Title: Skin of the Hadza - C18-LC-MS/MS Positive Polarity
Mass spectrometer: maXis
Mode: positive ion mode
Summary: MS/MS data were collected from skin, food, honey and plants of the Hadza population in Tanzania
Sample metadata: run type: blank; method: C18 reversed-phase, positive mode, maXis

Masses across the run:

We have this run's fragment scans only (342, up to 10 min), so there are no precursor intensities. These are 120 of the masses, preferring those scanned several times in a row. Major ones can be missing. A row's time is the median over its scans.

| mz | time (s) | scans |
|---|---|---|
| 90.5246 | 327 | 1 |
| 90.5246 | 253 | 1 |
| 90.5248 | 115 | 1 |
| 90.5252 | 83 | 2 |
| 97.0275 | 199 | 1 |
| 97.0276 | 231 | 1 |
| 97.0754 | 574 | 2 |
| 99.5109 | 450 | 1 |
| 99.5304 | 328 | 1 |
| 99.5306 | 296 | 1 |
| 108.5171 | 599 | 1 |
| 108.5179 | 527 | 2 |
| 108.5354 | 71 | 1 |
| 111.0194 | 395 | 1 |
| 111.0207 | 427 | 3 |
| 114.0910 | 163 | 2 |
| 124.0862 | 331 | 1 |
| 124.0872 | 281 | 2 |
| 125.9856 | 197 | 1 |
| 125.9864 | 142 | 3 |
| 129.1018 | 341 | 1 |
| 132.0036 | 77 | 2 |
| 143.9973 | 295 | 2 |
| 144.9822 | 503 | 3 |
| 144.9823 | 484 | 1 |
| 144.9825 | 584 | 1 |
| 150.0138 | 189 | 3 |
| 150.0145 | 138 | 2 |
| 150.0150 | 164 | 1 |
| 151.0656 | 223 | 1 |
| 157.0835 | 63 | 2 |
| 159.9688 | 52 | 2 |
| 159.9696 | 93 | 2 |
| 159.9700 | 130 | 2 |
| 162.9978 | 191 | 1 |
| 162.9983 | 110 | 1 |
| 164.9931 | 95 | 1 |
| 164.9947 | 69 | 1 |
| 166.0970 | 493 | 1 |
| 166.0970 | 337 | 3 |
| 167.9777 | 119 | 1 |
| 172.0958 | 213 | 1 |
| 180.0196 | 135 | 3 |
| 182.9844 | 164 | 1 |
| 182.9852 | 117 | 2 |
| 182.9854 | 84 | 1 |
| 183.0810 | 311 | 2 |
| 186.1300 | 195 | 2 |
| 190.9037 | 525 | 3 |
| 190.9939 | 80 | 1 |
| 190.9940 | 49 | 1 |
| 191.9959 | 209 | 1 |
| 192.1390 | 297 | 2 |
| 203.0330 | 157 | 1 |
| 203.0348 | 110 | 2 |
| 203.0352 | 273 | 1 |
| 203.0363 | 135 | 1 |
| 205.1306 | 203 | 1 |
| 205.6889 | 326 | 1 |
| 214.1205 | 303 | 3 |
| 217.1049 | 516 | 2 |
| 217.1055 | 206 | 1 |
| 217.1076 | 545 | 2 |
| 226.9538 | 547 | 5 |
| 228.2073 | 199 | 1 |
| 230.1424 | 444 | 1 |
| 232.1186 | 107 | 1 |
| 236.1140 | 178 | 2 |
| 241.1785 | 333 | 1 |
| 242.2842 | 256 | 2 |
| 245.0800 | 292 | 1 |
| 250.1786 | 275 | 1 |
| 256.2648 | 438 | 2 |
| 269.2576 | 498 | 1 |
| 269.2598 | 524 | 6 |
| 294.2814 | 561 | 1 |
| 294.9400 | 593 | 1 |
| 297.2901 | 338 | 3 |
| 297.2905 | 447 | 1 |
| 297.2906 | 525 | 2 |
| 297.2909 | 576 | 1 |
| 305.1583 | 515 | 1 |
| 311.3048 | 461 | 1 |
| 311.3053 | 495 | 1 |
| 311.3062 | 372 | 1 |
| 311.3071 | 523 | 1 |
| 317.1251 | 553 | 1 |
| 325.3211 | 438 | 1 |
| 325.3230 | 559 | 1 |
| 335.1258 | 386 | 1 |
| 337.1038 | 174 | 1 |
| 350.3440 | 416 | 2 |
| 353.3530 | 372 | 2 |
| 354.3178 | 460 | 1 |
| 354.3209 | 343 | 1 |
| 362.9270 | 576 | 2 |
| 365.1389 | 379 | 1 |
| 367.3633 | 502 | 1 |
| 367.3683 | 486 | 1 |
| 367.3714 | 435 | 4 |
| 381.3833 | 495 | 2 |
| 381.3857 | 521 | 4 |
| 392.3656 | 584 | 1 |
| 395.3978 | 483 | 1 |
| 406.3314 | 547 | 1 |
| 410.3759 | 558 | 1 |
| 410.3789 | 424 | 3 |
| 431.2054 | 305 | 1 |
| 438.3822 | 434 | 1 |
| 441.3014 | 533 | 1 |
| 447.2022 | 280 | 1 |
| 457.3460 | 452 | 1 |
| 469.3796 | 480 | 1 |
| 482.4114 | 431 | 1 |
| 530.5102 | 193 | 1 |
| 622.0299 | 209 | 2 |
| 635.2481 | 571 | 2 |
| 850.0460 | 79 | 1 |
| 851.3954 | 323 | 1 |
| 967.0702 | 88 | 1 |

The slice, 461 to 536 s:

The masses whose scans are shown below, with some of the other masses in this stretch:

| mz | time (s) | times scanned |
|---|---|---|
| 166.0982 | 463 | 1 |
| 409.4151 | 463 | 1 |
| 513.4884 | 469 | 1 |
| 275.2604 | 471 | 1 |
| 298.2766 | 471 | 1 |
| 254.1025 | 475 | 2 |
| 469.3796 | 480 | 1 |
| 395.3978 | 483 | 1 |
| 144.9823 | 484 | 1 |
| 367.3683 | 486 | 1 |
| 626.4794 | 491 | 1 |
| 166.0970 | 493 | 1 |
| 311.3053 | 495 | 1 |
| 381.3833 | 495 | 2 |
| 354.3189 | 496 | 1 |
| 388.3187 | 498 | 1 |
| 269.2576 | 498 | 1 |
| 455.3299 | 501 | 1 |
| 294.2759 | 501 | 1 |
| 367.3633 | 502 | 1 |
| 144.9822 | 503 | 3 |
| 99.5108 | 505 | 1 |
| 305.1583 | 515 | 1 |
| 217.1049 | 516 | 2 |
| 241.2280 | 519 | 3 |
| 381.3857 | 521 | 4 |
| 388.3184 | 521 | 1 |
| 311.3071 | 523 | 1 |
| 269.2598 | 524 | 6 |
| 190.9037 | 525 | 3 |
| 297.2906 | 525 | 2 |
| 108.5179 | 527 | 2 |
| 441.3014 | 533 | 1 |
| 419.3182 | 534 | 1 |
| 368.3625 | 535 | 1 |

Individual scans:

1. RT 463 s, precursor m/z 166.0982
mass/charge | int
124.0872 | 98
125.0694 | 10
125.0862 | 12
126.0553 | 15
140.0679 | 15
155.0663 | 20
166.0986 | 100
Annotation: Tentative composition C8H12N3O+. Confidence 0.69.
Possible structures for C8H11N3O [M+H]+ (probability):
- CC(=O)Nc1cc(C)cc(N)n1 (in silico) (0.07)
- CC(=O)Nc1ccc(C)c(N)n1 (in silico) (0.03)
- CC(=O)Nc1nc(N)ccc1C (in silico) (0.03)
- none of these (0.87)
Peaks:
- m/z 166.0986 C8H12N3O+ (precursor)
- m/z 124.0872 C6H10N3+

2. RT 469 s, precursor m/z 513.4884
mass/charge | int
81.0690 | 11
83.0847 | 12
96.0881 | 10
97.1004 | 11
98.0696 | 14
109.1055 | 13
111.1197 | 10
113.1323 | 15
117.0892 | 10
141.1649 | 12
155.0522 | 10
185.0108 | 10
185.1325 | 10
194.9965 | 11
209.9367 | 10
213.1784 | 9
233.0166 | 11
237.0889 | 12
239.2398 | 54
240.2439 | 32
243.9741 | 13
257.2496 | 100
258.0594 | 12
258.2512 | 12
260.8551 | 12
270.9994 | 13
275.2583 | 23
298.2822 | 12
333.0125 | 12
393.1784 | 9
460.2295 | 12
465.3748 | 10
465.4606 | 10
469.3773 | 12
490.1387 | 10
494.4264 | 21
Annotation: Tentative composition C32H65O4+. Confidence 0.82.
Peaks:
- m/z 275.2583 C16H35O3+
- m/z 257.2496 C16H33O2+
- m/z 239.2398 C16H31O+
- m/z 141.1649 C10H21+
- m/z 113.1323 C8H17+
- m/z 97.1004 C7H13+
- m/z 83.0847 C6H11+
- m/z 81.0690 C6H9+

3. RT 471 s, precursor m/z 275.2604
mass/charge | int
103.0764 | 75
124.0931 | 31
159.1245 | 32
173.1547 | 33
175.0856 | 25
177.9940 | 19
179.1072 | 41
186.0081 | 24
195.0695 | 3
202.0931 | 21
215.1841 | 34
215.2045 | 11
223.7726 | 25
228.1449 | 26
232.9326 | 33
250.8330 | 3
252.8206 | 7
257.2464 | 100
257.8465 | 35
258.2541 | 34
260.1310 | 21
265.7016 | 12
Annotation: Tentative composition C16H35O3+. A better scan would help confirm this.

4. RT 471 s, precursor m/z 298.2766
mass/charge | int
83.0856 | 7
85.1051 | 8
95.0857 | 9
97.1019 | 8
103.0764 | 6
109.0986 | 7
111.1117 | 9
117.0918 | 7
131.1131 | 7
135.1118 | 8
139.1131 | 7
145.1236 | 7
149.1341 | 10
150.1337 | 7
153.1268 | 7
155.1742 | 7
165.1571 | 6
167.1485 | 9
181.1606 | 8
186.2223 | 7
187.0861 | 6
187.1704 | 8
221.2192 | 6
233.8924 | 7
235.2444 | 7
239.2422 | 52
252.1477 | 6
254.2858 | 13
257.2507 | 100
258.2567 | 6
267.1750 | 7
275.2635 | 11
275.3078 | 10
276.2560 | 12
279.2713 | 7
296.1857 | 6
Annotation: Tentative composition C18H36NO2+. Some main peaks are unassigned, so the spectrum may be mixed.

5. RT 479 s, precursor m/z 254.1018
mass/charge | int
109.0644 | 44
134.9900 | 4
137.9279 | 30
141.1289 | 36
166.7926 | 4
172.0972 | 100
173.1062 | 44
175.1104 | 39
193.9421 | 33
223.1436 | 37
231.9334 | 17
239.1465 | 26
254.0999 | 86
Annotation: Candidate ion formulas, none certain: C12H16NO5+ 0.25. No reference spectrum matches.

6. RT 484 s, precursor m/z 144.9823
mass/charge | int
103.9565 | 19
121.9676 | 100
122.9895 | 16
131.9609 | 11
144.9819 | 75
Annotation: Likely iron adduct ion: FeC3H7NO2+. Confidence 0.95.

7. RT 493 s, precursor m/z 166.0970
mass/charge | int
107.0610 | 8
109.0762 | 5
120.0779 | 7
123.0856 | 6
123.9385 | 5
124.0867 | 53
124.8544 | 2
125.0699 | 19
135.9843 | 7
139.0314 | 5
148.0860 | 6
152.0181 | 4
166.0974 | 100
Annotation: Tentative composition C8H12N3O+. Confidence 0.54.
Peaks:
- m/z 166.0974 C8H12N3O+ (precursor)
- m/z 148.0860 C8H10N3+
- m/z 124.0867 C6H10N3+
- m/z 109.0762 C6H9N2+
- m/z 107.0610 C6H7N2+

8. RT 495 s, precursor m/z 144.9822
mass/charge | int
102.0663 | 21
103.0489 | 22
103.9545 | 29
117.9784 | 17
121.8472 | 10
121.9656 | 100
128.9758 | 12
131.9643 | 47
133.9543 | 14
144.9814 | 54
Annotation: Likely inorganic or metal-containing ion. Confidence 0.80.

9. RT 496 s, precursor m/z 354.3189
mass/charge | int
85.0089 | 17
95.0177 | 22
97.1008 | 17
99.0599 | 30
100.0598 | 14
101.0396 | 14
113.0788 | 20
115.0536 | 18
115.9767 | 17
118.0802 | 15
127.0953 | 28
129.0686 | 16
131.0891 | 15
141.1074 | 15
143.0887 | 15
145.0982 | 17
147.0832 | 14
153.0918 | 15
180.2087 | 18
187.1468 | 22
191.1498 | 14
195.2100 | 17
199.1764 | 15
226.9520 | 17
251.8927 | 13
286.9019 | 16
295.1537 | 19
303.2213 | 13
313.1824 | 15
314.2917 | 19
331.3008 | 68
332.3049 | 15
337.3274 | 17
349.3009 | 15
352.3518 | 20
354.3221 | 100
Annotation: No formula scored well. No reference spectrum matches.

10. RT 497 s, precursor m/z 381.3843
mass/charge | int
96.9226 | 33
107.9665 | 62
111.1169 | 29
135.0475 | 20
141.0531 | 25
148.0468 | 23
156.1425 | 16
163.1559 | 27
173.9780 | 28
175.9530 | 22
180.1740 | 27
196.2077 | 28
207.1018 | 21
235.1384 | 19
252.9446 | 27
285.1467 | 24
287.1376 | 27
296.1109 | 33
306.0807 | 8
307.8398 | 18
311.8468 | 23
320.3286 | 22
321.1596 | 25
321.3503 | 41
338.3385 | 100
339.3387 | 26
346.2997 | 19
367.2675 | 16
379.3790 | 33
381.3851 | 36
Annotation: Mass differences fit C3H6 to 339.3387. No formula scored well. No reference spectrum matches.

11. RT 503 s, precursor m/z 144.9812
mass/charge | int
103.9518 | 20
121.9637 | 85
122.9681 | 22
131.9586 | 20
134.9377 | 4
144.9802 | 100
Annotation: Likely inorganic or metal-containing ion. Confidence 0.80.

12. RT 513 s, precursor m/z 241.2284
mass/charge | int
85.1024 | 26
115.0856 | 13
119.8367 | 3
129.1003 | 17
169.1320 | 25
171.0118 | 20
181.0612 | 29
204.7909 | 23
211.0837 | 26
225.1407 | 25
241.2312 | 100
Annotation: No formula scored well. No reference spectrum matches.

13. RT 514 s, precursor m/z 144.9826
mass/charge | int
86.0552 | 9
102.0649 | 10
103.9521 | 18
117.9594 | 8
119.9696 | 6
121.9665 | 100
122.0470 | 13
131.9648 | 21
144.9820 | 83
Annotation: Likely inorganic or metal-containing ion. Confidence 0.80.

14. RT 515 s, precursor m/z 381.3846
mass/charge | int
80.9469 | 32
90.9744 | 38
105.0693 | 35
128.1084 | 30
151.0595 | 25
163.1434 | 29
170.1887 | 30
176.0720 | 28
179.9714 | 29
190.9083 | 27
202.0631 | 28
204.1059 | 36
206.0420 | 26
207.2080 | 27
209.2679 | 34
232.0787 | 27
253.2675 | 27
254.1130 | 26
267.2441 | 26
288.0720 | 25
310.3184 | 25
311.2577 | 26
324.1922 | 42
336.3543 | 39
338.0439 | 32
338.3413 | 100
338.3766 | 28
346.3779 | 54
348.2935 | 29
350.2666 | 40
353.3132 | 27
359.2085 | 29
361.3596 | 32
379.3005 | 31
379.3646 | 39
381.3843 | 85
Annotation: Mass differences fit HNCO to 338.3766. No formula scored well. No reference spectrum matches.

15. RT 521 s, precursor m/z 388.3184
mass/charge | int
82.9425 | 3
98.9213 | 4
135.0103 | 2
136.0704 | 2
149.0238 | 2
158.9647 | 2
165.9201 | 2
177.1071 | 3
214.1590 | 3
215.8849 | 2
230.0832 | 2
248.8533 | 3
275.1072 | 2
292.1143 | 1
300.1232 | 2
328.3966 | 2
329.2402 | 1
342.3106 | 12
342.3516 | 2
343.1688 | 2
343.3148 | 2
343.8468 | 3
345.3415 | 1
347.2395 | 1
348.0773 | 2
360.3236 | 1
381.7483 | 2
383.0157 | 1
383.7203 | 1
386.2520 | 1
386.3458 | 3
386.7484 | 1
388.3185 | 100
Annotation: Mass differences fit CO to 360.3236, CH2O2 to 342.3106. No formula scored well. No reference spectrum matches.

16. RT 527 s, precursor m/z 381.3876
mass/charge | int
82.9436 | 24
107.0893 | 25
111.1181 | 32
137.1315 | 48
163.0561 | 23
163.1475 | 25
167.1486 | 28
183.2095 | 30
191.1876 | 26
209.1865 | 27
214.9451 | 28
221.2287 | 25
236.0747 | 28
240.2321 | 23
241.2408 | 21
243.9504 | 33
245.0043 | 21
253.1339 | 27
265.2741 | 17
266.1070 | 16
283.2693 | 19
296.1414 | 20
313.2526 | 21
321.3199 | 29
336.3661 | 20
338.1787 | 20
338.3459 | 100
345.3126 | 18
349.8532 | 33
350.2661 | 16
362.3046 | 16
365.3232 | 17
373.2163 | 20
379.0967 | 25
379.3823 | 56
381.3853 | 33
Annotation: Mass differences fit CH3NO to 336.3661. No formula scored well. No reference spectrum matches.

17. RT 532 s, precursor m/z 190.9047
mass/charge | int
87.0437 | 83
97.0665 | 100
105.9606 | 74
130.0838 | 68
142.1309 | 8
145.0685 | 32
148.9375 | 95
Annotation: No formula scored well. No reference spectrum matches.

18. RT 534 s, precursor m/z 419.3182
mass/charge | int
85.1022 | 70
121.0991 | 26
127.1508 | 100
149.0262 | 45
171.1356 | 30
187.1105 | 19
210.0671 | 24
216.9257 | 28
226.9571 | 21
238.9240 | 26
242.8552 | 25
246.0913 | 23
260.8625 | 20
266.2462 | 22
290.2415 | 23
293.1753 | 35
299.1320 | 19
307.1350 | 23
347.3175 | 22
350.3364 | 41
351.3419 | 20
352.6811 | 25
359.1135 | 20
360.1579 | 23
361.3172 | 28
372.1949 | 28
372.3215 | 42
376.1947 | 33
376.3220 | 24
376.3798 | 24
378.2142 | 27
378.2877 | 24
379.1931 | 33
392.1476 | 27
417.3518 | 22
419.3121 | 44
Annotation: Tentative composition C26H43O4+. A better scan would help confirm this. Some main peaks are unassigned, so the spectrum may be mixed.

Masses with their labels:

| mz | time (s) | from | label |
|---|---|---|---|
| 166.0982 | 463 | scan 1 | tentatively C8H12N3O+ |
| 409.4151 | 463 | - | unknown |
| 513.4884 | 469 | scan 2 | tentatively C32H65O4+ |
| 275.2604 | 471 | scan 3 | tentatively C16H35O3+ |
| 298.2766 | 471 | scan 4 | tentatively C18H36NO2+ (the spectrum may be mixed) |
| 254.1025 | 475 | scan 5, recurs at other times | unknown (perhaps background, or a peak's tail) |
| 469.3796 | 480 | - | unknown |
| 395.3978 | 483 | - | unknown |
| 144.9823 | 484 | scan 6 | probably an iron adduct ion |
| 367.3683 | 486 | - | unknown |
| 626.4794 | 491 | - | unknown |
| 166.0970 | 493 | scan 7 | tentatively C8H12N3O+ |
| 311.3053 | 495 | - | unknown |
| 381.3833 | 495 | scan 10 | unknown |
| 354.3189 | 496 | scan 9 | unknown |
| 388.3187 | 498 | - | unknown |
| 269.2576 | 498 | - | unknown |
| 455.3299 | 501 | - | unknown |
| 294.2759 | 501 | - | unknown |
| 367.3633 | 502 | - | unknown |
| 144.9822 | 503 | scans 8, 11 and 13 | probably an inorganic or metal-containing ion |
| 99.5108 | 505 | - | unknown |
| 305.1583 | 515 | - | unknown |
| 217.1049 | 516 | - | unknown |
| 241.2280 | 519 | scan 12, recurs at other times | unknown (perhaps background, or a peak's tail) |
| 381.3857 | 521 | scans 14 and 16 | unknown |
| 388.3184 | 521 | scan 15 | unknown |
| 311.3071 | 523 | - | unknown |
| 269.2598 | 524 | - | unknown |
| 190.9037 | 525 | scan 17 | unknown |
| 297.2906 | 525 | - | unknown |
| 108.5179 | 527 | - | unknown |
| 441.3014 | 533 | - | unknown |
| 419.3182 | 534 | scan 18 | tentatively C26H43O4+ (the spectrum may be mixed) |
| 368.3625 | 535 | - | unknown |